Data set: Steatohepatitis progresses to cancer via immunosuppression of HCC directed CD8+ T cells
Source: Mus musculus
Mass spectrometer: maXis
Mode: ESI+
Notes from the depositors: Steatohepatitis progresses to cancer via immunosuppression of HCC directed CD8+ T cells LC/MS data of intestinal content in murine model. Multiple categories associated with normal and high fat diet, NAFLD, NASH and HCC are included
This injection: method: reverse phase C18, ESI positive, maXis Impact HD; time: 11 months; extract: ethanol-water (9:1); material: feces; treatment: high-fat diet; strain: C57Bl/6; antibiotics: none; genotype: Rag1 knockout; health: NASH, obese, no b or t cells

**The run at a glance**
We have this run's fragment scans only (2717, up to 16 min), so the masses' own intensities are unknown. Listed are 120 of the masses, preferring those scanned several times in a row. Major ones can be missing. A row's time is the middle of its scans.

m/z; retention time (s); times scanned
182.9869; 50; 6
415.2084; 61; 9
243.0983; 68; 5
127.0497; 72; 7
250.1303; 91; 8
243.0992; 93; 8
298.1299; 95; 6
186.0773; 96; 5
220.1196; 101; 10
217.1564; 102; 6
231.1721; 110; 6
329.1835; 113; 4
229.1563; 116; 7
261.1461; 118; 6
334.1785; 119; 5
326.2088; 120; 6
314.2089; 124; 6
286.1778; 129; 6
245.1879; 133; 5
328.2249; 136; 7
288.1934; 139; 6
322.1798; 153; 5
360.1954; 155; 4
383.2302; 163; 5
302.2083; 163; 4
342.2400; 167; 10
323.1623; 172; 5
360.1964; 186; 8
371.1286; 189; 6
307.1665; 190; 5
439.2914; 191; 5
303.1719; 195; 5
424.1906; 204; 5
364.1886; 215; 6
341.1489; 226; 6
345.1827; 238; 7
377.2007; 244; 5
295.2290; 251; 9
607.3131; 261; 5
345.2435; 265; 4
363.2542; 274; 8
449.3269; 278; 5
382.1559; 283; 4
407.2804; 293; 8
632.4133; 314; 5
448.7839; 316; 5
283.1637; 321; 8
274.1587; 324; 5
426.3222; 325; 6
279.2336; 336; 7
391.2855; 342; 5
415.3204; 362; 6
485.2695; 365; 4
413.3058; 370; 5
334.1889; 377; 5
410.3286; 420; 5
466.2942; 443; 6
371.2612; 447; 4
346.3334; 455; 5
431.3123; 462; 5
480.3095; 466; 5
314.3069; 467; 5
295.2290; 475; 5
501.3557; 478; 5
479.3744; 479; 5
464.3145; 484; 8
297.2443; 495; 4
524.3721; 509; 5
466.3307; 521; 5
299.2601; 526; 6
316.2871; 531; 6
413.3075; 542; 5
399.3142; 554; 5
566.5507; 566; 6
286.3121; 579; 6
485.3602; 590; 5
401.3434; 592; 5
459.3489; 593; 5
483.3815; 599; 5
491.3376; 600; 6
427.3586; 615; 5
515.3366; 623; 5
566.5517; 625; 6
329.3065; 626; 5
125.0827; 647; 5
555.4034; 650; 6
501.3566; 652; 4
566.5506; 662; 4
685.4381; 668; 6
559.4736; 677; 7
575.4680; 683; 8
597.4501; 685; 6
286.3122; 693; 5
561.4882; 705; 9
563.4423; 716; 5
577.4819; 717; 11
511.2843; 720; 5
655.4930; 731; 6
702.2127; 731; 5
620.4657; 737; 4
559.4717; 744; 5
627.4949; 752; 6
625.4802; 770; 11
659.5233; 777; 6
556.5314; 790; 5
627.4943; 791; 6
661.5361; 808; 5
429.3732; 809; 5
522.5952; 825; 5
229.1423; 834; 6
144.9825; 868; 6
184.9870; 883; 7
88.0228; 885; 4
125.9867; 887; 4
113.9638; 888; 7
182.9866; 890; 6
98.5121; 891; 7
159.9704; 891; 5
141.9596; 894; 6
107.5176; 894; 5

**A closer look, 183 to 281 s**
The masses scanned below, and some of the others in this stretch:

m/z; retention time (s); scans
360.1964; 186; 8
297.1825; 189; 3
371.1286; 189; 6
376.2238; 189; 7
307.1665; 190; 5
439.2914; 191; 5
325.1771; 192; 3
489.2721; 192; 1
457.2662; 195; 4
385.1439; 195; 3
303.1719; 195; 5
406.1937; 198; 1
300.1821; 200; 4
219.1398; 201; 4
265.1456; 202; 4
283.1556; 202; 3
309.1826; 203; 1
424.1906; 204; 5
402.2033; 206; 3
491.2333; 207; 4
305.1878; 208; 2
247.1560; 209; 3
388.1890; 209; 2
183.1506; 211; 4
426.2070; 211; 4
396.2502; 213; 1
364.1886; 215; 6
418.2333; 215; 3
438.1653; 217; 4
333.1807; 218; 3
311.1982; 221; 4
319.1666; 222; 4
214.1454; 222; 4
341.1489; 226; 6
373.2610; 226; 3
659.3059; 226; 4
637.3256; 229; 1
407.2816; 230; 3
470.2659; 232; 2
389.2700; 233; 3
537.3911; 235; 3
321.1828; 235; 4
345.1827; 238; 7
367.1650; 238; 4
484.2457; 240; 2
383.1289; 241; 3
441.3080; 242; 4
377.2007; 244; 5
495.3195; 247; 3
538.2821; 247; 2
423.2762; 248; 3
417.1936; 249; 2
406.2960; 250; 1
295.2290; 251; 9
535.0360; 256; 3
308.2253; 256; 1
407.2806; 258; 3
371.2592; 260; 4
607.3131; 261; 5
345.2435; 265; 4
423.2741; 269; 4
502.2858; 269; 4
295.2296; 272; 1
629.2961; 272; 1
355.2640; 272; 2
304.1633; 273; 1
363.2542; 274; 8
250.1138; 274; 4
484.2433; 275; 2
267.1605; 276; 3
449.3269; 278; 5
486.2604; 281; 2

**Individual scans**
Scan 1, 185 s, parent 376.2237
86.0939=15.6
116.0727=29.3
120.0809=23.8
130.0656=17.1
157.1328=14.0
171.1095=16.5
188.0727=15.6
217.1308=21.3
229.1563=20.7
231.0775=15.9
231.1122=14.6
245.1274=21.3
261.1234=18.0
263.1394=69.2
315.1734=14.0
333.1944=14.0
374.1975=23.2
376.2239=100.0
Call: Likely formula C20H29N3O4 ([M+H]+, ion C20H30N3O4+). This scan alone may not settle the call. (p = 0.73).
Peak formulas, by exact mass: 376.2239 C20H30N3O4+ (precursor); 315.1734 C18H23N2O3+ (C2H7NO lost); 263.1394 C14H19N2O3+; 261.1234 C14H17N2O3+; 245.1274 C14H17N2O2+; 231.1122 C13H15N2O2+; 231.0775 C12H11N2O3+; 157.1328 C8H17N2O+; 130.0656 C9H8N+; 120.0809 C8H10N+
Structure candidates for C20H29N3O4 [M+H]+, most likely first: Ile-Phe-Pro, CCC(C)C(N)C(=O)NC(Cc1ccccc1)C(=O)N1CCCC1C(=O)O (10%); Leu-Phe-Pro, CC(C)CC(N)C(=O)NC(Cc1ccccc1)C(=O)N1CCCC1C(=O)O (10%); Phe-Leu-Pro, CC(C)CC(NC(=O)C(N)Cc1ccccc1)C(=O)N1CCCC1C(=O)O (7%); Phe-Ile-Pro, CCC(C)C(NC(=O)C(N)Cc1ccccc1)C(=O)N1CCCC1C(=O)O (6%); Phe-Pro-Ile, CCC(C)C(NC(=O)C1CCCN1C(=O)C(N)Cc1ccccc1)C(=O)O (5%); none of these (62%)

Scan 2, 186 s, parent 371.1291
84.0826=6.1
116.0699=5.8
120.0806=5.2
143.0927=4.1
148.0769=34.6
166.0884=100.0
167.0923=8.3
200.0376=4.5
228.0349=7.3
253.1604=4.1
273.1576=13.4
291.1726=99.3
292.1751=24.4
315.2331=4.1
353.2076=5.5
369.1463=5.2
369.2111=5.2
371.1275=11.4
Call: Precursor loses SO3 to 291.1726. Small ions: 116.0699 C5H10NO2+. Ranked ion formulas (unconfirmed): C16H23N2O6S+ 0.13.

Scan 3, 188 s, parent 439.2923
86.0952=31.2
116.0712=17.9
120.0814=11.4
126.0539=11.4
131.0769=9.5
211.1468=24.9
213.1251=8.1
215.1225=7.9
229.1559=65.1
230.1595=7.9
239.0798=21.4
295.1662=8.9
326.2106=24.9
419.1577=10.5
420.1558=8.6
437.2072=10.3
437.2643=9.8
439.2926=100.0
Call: Likely formula C22H38N4O5 ([M+H]+, ion C22H39N4O5+). (p = 0.90). Likely class: Polypeptides. This scan alone may not settle the call.
Peak formulas, by exact mass: 439.2926 C22H39N4O5+ (precursor); 229.1559 C11H21N2O3+; 211.1468 C16H19+; 126.0539 C6H8NO2+; 120.0814 C8H10N+; 116.0712 C5H10NO2+; 86.0952 C5H12N+
Structure candidates for C22H38N4O5 [M+H]+, most likely first: CCC(C)C(N)C(=O)N1CCCC1C(=O)NC(CC(C)C)C(=O)N1CCCC1C(=O)O (in silico) (6%); CC(C)CC(N)C(=O)N1CCCC1C(=O)NC(CC(C)C)C(=O)N1CCCC1C(=O)O (in silico) (5%); CCC(C)C(NC(=O)C1CCCN1C(=O)C(N)CC(C)C)C(=O)N1CCCC1C(=O)O (in silico) (3%); none of these (86%)

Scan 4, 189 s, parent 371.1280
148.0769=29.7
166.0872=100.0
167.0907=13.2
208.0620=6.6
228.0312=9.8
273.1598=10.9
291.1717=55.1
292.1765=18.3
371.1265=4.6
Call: Best ion formula, uncertain: C16H23N2O6S+. Another ion of the same compound would help confirm this. (p = 0.54).
Peak formulas, by exact mass: 371.1265 C16H23N2O6S+ (precursor); 291.1717 C16H23N2O3+ (SO3 lost); 273.1598 C16H21N2O2+ (H2O4S lost); 228.0312 C9H10NO4S+; 166.0872 C9H12NO2+; 148.0769 C9H10NO+

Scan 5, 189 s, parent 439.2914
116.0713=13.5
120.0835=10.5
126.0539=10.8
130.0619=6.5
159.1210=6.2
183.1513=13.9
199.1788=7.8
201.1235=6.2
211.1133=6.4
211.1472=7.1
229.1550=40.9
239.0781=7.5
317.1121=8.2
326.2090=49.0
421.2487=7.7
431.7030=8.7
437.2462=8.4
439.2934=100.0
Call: Likely formula C22H38N4O5 ([M+H]+, ion C22H39N4O5+). (p = 0.93). Likely class: Polypeptides. This scan alone may not settle the call.
Peak formulas, by exact mass: 439.2934 C22H39N4O5+ (precursor); 239.0781 C9H11N4O4+; 229.1550 C11H21N2O3+; 211.1472 C16H19+; 211.1133 C15H15O+; 201.1235 C9H17N2O3+; 199.1788 C11H23N2O+; 130.0619 C4H8N3O2+; 126.0539 C6H8NO2+; 116.0713 C5H10NO2+
Structure candidates for C22H38N4O5 [M+H]+, most likely first: CCC(C)C(N)C(=O)N1CCCC1C(=O)NC(CC(C)C)C(=O)N1CCCC1C(=O)O (in silico) (6%); CC(C)CC(N)C(=O)N1CCCC1C(=O)NC(CC(C)C)C(=O)N1CCCC1C(=O)O (in silico) (6%); CCC(C)C(NC(=O)C1CCCN1C(=O)C(N)CC(C)C)C(=O)N1CCCC1C(=O)O (in silico) (4%); none of these (84%)

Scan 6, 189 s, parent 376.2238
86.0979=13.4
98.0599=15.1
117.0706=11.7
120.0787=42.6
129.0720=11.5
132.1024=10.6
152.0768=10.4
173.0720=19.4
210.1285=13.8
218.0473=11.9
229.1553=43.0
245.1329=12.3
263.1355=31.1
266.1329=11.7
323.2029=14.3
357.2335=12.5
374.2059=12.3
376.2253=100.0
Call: Likely formula C20H29N3O4 ([M+H]+, ion C20H30N3O4+). This scan alone may not settle the call. (p = 0.76).
Peak formulas, by exact mass: 376.2253 C20H30N3O4+ (precursor); 245.1329 C19H17+; 229.1553 C11H21N2O3+; 210.1285 C15H16N+; 173.0720 C10H9N2O+; 132.1024 C6H14NO2+; 117.0706 C9H9+; 98.0599 C5H8NO+; 86.0979 C5H12N+
Structure candidates for C20H29N3O4 [M+H]+, most likely first: Phe-Pro-Ile, CCC(C)C(NC(=O)C1CCCN1C(=O)C(N)Cc1ccccc1)C(=O)O (11%); Leu-Phe-Pro, CC(C)CC(N)C(=O)NC(Cc1ccccc1)C(=O)N1CCCC1C(=O)O (6%); Pro-Phe-Ile, CCC(C)C(NC(=O)C(Cc1ccccc1)NC(=O)C1CCCN1)C(=O)O (5%); none of these (78%)

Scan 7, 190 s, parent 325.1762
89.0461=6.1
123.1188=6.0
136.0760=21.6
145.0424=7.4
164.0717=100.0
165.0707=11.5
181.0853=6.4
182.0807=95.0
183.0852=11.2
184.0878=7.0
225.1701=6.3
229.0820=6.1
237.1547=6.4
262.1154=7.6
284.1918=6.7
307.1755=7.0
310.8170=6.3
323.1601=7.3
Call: Best ion formula, uncertain: C16H25N2O5+. This spectrum alone may not be enough to confirm it. (p = 0.70).
Peak formulas, by exact mass: 229.0820 C9H13N2O5+ (C7H12 lost); 182.0807 C9H12NO3+; 181.0853 C10H13O3+; 165.0707 C13H9+; 164.0717 C9H10NO2+; 136.0760 C8H10NO+

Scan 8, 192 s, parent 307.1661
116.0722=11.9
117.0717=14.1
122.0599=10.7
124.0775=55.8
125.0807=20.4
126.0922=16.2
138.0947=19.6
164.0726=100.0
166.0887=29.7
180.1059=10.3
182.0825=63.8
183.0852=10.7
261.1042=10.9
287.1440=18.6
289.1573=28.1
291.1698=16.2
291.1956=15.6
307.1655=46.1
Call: Best ion formula, uncertain: C16H23N2O4+. This scan alone may not settle the call. Some main peaks are unassigned, so the spectrum may be mixed.

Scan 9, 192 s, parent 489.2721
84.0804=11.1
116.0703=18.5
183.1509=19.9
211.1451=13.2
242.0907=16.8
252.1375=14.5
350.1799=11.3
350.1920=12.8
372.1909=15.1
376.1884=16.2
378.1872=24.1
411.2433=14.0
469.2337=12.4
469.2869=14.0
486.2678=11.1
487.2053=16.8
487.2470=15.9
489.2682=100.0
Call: Best ion formula, uncertain: C23H38N4NaO6+. Another ion of the same compound would help confirm this. (p = 0.50).
Peak formulas, by exact mass: 489.2682 C23H38N4NaO6+ (precursor); 350.1920 C17H29NNaO5+; 183.1509 C10H19N2O+; 116.0703 C5H10NO2+; 84.0804 C5H10N+

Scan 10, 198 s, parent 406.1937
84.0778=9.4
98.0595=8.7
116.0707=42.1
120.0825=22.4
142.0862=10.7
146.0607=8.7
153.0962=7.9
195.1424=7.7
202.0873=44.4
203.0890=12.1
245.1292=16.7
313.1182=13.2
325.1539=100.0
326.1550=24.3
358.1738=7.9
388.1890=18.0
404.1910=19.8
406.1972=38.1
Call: Small ions: 116.0707 C5H10NO2+.

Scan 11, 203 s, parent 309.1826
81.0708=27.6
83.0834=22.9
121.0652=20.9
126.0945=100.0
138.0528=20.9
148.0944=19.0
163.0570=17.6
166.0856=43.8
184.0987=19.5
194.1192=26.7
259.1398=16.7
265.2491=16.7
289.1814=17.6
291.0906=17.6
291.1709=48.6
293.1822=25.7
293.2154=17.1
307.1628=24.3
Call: Precursor loses H2O to 291.1709. Small ions: 81.0708 C6H9+.

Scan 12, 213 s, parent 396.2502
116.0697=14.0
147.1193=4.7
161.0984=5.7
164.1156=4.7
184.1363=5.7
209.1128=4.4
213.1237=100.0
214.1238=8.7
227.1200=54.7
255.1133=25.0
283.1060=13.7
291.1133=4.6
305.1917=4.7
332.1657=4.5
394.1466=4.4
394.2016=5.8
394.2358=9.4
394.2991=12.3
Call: Likely formula C20H33N3O5 ([M+H]+, ion C20H34N3O5+). (p = 0.90). Likely class: Polypeptides.
Peak formulas, by exact mass: 214.1238 C14H16NO+; 213.1237 C10H17N2O3+; 209.1128 C7H17N2O5+; 116.0697 C5H10NO2+
Structure candidates for C20H33N3O5 [M+H]+, most likely first: CCCC(=O)NC(C(=O)N1CCCC1C(=O)N1CCCC1C(=O)O)C(C)CC (in silico) (16%); none of these (84%)

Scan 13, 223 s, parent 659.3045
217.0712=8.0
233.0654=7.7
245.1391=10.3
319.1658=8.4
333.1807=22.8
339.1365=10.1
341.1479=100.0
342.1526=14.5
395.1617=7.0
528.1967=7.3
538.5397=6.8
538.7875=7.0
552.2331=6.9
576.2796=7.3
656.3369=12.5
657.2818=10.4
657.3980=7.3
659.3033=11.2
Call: Likely formula C17H22N2O4 ([2M+Na]+, ion C34H44N4NaO8+). Another ion of the same compound would help confirm this. (p = 0.89)

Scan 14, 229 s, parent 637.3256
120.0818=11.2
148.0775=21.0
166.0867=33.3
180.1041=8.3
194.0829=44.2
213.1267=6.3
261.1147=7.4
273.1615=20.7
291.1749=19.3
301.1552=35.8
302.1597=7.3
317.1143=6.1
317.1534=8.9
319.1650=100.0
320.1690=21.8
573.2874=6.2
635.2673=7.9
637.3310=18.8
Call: Appears at about the same time as scan 13, and together they fit one molecule, C17H22N2O4, as [2M+Na]+ there and [2M+H]+ here. The ion is then C34H45N4O8+.
Peak formulas, by exact mass: 573.2874 C29H41N4O8+ (C5H4 lost); 319.1650 C17H23N2O4+; 317.1534 C22H21O2+; 291.1749 C21H23O+; 213.1267 C15H17O+; 194.0829 C10H12NO3+; 166.0867 C9H12NO2+; 120.0818 C8H10N+

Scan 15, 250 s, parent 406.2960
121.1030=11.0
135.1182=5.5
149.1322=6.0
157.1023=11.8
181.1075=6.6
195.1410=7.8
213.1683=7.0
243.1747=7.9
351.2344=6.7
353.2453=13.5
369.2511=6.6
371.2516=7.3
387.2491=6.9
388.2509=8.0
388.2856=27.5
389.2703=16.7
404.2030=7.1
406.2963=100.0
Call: Composition C24H40NO4+; not identified further. (p = 0.96).
Peak formulas, by exact mass: 406.2963 C24H40NO4+ (precursor); 389.2703 C24H37O4+ (NH3 lost); 388.2856 C24H38NO3+ (H2O lost); 353.2453 C24H33O2+ (2 H2O + NH3 lost); 243.1747 C17H23O+; 157.1023 C12H13+; 149.1322 C11H17+; 135.1182 C10H15+
Structure candidates, most likely first: 3,12-Diketocholanic acid, CC(CCC(=O)O)C1CCC2C3CCC4CC(=O)CCC4(C)C3CC(=O)C12C as [M+NH4]+ (25%); C=C1C(=O)OCC1C1CCC2(O)C3CCC4CC(O)CCC4(C)C3CCC12C as [M+NH4]+ (6%); 7alpha-hydroxy-3-oxochol-4-en-24-oate, CC(CCC(=O)O)C1CCC2C3C(O)CC4=CC(=O)CCC4(C)C3CCC12C as [M+NH4]+ (5%); CC(CCC(=O)O)C1CCC2C3C(O)CC4CC(N)CCC4(C)C3CC(=O)C12C as [M+H]+ (5%); none of these (59%)

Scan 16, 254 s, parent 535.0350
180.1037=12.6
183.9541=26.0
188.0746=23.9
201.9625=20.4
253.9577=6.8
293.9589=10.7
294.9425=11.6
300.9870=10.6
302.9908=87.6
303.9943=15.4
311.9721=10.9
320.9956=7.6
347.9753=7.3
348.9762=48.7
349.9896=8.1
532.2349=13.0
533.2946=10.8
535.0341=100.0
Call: Ranked ion formulas (unconfirmed): C14H21N2O16P2+ 0.12.

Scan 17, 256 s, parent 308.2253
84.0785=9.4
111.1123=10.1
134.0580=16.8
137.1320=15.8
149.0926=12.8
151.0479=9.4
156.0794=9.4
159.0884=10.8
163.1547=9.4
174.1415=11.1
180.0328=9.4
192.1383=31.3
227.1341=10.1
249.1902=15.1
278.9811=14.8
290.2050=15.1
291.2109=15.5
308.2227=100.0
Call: Best ion formula, uncertain: C18H30NO3+. This scan alone may not settle the call.

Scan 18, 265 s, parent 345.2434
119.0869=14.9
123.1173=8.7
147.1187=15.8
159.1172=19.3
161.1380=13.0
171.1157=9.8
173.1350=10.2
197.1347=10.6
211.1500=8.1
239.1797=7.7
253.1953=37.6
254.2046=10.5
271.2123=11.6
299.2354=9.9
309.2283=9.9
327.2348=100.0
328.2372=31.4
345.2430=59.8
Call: Composition C22H33O3+; not identified further. (p = 1.00). Likely class: Steroids and steroid derivatives.
Peak formulas, by exact mass: 345.2430 C22H33O3+ (precursor); 327.2348 C22H31O2+ (H2O lost); 299.2354 C21H31O+ (CH2O2 lost); 253.1953 C19H25+ (C3H8O3 lost); 239.1797 C18H23+; 211.1500 C16H19+; 171.1157 C13H15+; 159.1172 C12H15+; 123.1173 C9H15+; 119.0869 C9H11+

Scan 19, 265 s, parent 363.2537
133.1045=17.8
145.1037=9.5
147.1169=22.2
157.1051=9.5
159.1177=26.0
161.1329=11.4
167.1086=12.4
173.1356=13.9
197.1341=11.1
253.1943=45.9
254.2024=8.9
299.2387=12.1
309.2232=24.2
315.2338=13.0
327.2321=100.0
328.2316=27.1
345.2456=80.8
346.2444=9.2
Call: Composition C22H35O4+; not identified further. (p = 1.00). Likely class: Steroids and steroid derivatives.
Peak formulas, by exact mass: 345.2456 C22H33O3+ (H2O lost); 327.2321 C22H31O2+ (2 H2O lost); 315.2338 C21H31O2+ (CH4O2 lost); 309.2232 C22H29O+ (3 H2O lost); 299.2387 C21H31O+ (CH2O2 + H2O lost); 253.1943 C19H25+; 197.1341 C15H17+; 161.1329 C12H17+; 159.1177 C12H15+; 147.1169 C11H15+

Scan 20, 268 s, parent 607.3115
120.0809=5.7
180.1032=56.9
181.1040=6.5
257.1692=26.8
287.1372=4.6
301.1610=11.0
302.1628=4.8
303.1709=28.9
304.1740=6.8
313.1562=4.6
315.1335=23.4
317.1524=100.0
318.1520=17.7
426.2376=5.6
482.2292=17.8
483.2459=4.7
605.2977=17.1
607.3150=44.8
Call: Likely formula C33H42N4O7 ([M+H]+, ion C33H43N4O7+). (p = 0.93). Likely class: Tetrapyrroles and derivatives.
Peak formulas, by exact mass: 607.3150 C33H43N4O7+ (precursor); 483.2459 C27H35N2O6+; 426.2376 C24H32N3O4+; 315.1335 C17H19N2O4+; 301.1610 C22H21O+; 180.1032 C10H14NO2+; 120.0809 C8H10N+
Structure candidates for C33H42N4O7 [M+H]+, most likely first: C=CC1=C(C)C(Cc2[nH]c(Cc3[nH]c(C=C4NC(=O)C(C)C4CC)c(C)c3CCC(=O)O)c(CC(O)C(=O)O)c2C)NC1=O (8%); C=CC1=C(C)C(Cc2[nH]c(Cc3[nH]c(C=C4NC(=O)C(C)C4CCO)c(C)c3CCC(=O)O)c(CCC(=O)O)c2C)NC1=O (4%); C=CC1=C(C)C(Cc2[nH]c(Cc3[nH]c(C=C4NC(=O)C(C)C4C(C)O)c(C)c3CCC(=O)O)c(CCC(=O)O)c2C)NC1=O (4%); CC=C1C(=O)NC(Cc2[nH]c(Cc3[nH]c(C=C4NC(=O)C(C)C4CC)c(C)c3CCC(=O)O)c(CCC(=O)O)c2C)C1=CO (3%); none of these (81%)

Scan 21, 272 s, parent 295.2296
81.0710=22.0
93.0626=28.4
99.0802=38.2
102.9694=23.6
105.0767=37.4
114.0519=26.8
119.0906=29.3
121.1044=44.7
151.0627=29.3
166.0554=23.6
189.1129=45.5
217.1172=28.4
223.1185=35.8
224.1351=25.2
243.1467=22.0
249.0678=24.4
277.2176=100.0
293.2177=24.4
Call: Composition C18H31O3+; not identified further. This scan alone may not settle the call. Some main peaks are unassigned, so the spectrum may be mixed.

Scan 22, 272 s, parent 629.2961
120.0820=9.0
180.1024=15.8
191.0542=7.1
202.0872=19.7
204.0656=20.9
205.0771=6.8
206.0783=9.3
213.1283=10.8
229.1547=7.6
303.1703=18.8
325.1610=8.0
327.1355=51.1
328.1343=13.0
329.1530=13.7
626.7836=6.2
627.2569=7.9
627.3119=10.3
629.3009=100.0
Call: Likely formula C33H42N4O7 ([M+Na]+, ion C33H42N4NaO7+). (p = 0.81). Likely class: Tetrapyrroles and derivatives. Another ion of the same compound would help confirm this.
Peak formulas, by exact mass: 629.3009 C33H42N4NaO7+ (precursor); 213.1283 C15H17O+; 204.0656 C11H10NO3+; 202.0872 C12H12NO2+; 180.1024 C10H14NO2+; 120.0820 C8H10N+

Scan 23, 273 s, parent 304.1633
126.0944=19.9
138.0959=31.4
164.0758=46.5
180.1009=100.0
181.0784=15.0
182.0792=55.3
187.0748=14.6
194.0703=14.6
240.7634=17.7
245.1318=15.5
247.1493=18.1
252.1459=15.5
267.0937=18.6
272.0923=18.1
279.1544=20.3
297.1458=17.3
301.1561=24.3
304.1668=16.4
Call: No confident match or formula.

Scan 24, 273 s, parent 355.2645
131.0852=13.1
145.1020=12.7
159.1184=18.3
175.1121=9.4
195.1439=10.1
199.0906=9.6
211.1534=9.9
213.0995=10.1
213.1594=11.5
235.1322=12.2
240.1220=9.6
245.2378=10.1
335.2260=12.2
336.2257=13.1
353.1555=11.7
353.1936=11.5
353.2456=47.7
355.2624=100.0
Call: Best ion formula, uncertain: C24H35O2+.

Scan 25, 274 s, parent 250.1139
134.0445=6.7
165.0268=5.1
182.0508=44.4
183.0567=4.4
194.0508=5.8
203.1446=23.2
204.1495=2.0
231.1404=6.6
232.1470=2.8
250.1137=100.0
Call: Tentatively N-(3-methylbut-2-enyl)-2-methylsulfanyl-7H-purin-6-amine, CSc1nc(NCC=C(C)C)c2[nH]cnc2n1 (C11H15N5S, [M+H]+). (p = 0.58).
Peak formulas, by exact mass: 250.1137 C11H16N5S+ (precursor); 194.0508 C7H8N5S+ (C4H8 lost); 182.0508 C6H8N5S+ (C5H8 lost); 134.0445 C5H4N5+
Structure candidates for C11H15N5S [M+H]+, most likely first: N-(3-methylbut-2-enyl)-2-methylsulfanyl-7H-purin-6-amine, CSc1nc(NCC=C(C)C)c2[nH]cnc2n1 (58%); none of these (42%)

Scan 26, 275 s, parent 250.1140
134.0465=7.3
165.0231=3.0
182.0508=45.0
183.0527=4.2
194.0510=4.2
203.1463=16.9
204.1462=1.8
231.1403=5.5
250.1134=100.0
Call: Tentatively N-(3-methylbut-2-enyl)-2-methylsulfanyl-7H-purin-6-amine, CSc1nc(NCC=C(C)C)c2[nH]cnc2n1 (C11H15N5S, [M+H]+). (p = 0.58).
Peak formulas, by exact mass: 250.1134 C11H16N5S+ (precursor); 194.0510 C7H8N5S+ (C4H8 lost); 182.0508 C6H8N5S+ (C5H8 lost); 165.0231 C6H5N4S+ (C5H11N lost); 134.0465 C5H4N5+
Structure candidates for C11H15N5S [M+H]+, most likely first: N-(3-methylbut-2-enyl)-2-methylsulfanyl-7H-purin-6-amine, CSc1nc(NCC=C(C)C)c2[nH]cnc2n1 (58%); none of these (42%)

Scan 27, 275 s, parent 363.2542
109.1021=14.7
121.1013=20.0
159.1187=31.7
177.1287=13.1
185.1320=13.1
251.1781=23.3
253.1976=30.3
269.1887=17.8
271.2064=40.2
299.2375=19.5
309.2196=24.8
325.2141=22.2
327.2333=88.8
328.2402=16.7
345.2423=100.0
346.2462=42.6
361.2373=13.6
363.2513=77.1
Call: Likely formula C22H34O4 ([M+H]+, ion C22H35O4+). (p = 0.81). Likely class: Steroids and steroid derivatives.
Peak formulas, by exact mass: 363.2513 C22H35O4+ (precursor); 345.2423 C22H33O3+ (H2O lost); 327.2333 C22H31O2+ (2 H2O lost); 309.2196 C22H29O+ (3 H2O lost); 299.2375 C21H31O+ (CH2O2 + H2O lost); 271.2064 C19H27O+ (C3H8O3 lost); 269.1887 C19H25O+; 253.1976 C19H25+; 251.1781 C19H23+; 185.1320 C14H17+; 177.1287 C12H17O+; 121.1013 C9H13+; 109.1021 C8H13+
Structure candidates, most likely first: CC1C(=O)OC2CC3C4CCC5CC(O)C(O)CC5(C)C4CCC3(C)C21 as [M+H]+ (7%); Dinorhyocholic acid, CC(C(=O)O)C1CCC2C3C(O)C(O)C4CC(O)CCC4(C)C3CCC12C as [M+H-H2O]+ (7%); none of these (86%)

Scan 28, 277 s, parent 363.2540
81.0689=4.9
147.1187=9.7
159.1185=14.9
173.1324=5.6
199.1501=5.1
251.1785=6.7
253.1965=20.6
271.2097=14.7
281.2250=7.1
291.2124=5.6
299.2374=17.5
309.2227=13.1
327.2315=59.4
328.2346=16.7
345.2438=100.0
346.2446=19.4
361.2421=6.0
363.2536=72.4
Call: Likely formula C22H34O4 ([M+H]+, ion C22H35O4+). (p = 0.82). Likely class: Steroids and steroid derivatives.
Peak formulas, by exact mass: 363.2536 C22H35O4+ (precursor); 345.2438 C22H33O3+ (H2O lost); 327.2315 C22H31O2+ (2 H2O lost); 309.2227 C22H29O+ (3 H2O lost); 299.2374 C21H31O+ (CH2O2 + H2O lost); 291.2124 C22H27+; 281.2250 C21H29+; 253.1965 C19H25+; 251.1785 C19H23+; 199.1501 C15H19+; 173.1324 C13H17+; 159.1185 C12H15+; 81.0689 C6H9+
Structure candidates, most likely first: CC1C(=O)OC2CC3C4CCC5CC(O)C(O)CC5(C)C4CCC3(C)C21 as [M+H]+ (7%); Dinorhyocholic acid, CC(C(=O)O)C1CCC2C3C(O)C(O)C4CC(O)CCC4(C)C3CCC12C as [M+H-H2O]+ (7%); none of these (86%)

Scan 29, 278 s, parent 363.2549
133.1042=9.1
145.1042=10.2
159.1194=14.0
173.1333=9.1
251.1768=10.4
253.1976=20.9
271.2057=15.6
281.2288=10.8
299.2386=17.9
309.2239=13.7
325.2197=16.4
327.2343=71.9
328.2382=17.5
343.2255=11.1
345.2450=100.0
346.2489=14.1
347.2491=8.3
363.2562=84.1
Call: Likely formula C22H34O4 ([M+H]+, ion C22H35O4+). (p = 0.82). Likely class: Steroids and steroid derivatives.
Peak formulas, by exact mass: 363.2562 C22H35O4+ (precursor); 345.2450 C22H33O3+ (H2O lost); 327.2343 C22H31O2+ (2 H2O lost); 309.2239 C22H29O+ (3 H2O lost); 299.2386 C21H31O+ (CH2O2 + H2O lost); 281.2288 C21H29+; 271.2057 C19H27O+ (C3H8O3 lost); 253.1976 C19H25+; 251.1768 C19H23+; 173.1333 C13H17+
Structure candidates, most likely first: CC1C(=O)OC2CC3C4CCC5CC(O)C(O)CC5(C)C4CCC3(C)C21 as [M+H]+ (7%); Dinorhyocholic acid, CC(C(=O)O)C1CCC2C3C(O)C(O)C4CC(O)CCC4(C)C3CCC12C as [M+H-H2O]+ (7%); none of these (86%)

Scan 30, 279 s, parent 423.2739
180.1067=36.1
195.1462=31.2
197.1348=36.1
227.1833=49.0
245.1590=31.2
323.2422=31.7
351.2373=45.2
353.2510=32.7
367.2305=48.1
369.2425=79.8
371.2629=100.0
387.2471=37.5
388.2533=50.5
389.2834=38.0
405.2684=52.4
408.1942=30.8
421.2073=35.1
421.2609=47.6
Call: Best ion formula, uncertain: C24H39O6+. Some main peaks are unassigned, so the spectrum may be mixed.

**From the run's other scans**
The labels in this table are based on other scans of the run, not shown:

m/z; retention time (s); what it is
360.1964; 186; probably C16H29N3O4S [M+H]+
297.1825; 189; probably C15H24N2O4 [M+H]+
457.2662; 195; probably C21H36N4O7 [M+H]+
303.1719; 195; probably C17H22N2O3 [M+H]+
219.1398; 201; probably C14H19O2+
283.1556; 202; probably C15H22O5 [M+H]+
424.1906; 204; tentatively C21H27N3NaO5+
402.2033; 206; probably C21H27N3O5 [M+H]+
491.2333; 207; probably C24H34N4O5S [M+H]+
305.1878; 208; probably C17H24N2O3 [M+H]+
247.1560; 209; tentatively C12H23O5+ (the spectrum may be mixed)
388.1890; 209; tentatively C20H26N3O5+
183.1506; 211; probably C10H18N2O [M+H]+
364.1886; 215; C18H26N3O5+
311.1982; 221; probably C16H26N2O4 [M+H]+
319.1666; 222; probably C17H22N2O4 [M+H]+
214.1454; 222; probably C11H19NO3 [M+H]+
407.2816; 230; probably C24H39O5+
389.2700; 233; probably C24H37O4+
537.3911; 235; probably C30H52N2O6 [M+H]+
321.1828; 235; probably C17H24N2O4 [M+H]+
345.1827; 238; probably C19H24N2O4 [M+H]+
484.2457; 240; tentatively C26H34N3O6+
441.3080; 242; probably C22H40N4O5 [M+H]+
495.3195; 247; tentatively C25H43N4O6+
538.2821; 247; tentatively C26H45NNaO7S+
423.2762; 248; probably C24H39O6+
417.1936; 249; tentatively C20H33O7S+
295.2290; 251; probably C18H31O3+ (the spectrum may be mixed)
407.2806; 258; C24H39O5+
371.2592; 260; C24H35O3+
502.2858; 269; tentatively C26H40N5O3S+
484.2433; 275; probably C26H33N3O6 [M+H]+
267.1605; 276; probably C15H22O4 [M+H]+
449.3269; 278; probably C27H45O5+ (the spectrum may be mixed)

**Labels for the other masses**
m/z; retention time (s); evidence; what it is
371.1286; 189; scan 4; tentatively C16H23N2O6S+
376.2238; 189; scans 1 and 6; probably C20H29N3O4 [M+H]+
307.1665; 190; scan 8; tentatively C16H23N2O4+ (the spectrum may be mixed)
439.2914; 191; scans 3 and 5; probably C22H38N4O5 [M+H]+
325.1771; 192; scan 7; tentatively C16H25N2O5+
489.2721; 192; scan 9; tentatively C23H38N4NaO6+
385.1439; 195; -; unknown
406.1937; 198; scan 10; unknown
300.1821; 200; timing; probably [M+NH4]+ of the molecule that gives 283.1556 (C15H22O5)
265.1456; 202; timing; probably [M+H-H2O]+ of the molecule that gives 283.1556 (C15H22O5)
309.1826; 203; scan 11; unknown
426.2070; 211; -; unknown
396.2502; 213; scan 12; probably C20H33N3O5 [M+H]+
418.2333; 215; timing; probably [M+Na]+ of the molecule that gives 396.2502 (C20H33N3O5)
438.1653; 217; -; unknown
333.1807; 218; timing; probably [M+Na]+ of the molecule that gives 311.1982 (C16H26N2O4)
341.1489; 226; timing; probably [M+Na]+ of the molecule that gives 319.1666 (C17H22N2O4)
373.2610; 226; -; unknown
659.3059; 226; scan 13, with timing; probably [2M+Na]+ of the molecule that gives 319.1666 (C17H22N2O4)
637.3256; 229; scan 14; tentatively C34H45N4O8+
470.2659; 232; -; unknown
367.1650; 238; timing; probably [M+Na]+ of the molecule that gives 345.1827 (C19H24N2O4)
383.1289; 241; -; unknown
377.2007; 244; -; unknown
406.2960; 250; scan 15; C24H40NO4+
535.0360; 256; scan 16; unknown
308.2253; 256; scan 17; tentatively C18H30NO3+
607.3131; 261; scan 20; probably C33H42N4O7 [M+H]+
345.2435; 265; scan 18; C22H33O3+
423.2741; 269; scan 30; tentatively C24H39O6+ (the spectrum may be mixed)
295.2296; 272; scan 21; probably C18H31O3+ (the spectrum may be mixed)
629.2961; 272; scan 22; probably C33H42N4O7 [M+Na]+
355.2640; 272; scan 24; tentatively C24H35O2+
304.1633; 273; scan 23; unknown
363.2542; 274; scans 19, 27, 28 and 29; probably C22H34O4 [M+H]+
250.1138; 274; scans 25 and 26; tentatively N-(3-methylbut-2-enyl)-2-methylsulfanyl-7H-purin-6-amine, C11H15N5S [M+H]+
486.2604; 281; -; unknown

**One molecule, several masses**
- At 202 s, 3 masses probably come from one molecule, C15H22O5: 283.1556 [M+H]+, 300.1821 [M+NH4]+ and 265.1456 [M+H-H2O]+.
- At 213 s, 2 masses probably come from one molecule, C20H33N3O5: 396.2502 [M+H]+ and 418.2333 [M+Na]+.
- At 221 s, 2 masses probably come from one molecule, C16H26N2O4: 311.1982 [M+H]+ and 333.1807 [M+Na]+.
- At 222 s, 3 masses probably come from one molecule, C17H22N2O4: 319.1666 [M+H]+, 341.1489 [M+Na]+ and 659.3059 [2M+Na]+.
- At 238 s, 2 masses probably come from one molecule, C19H24N2O4: 345.1827 [M+H]+ and 367.1650 [M+Na]+.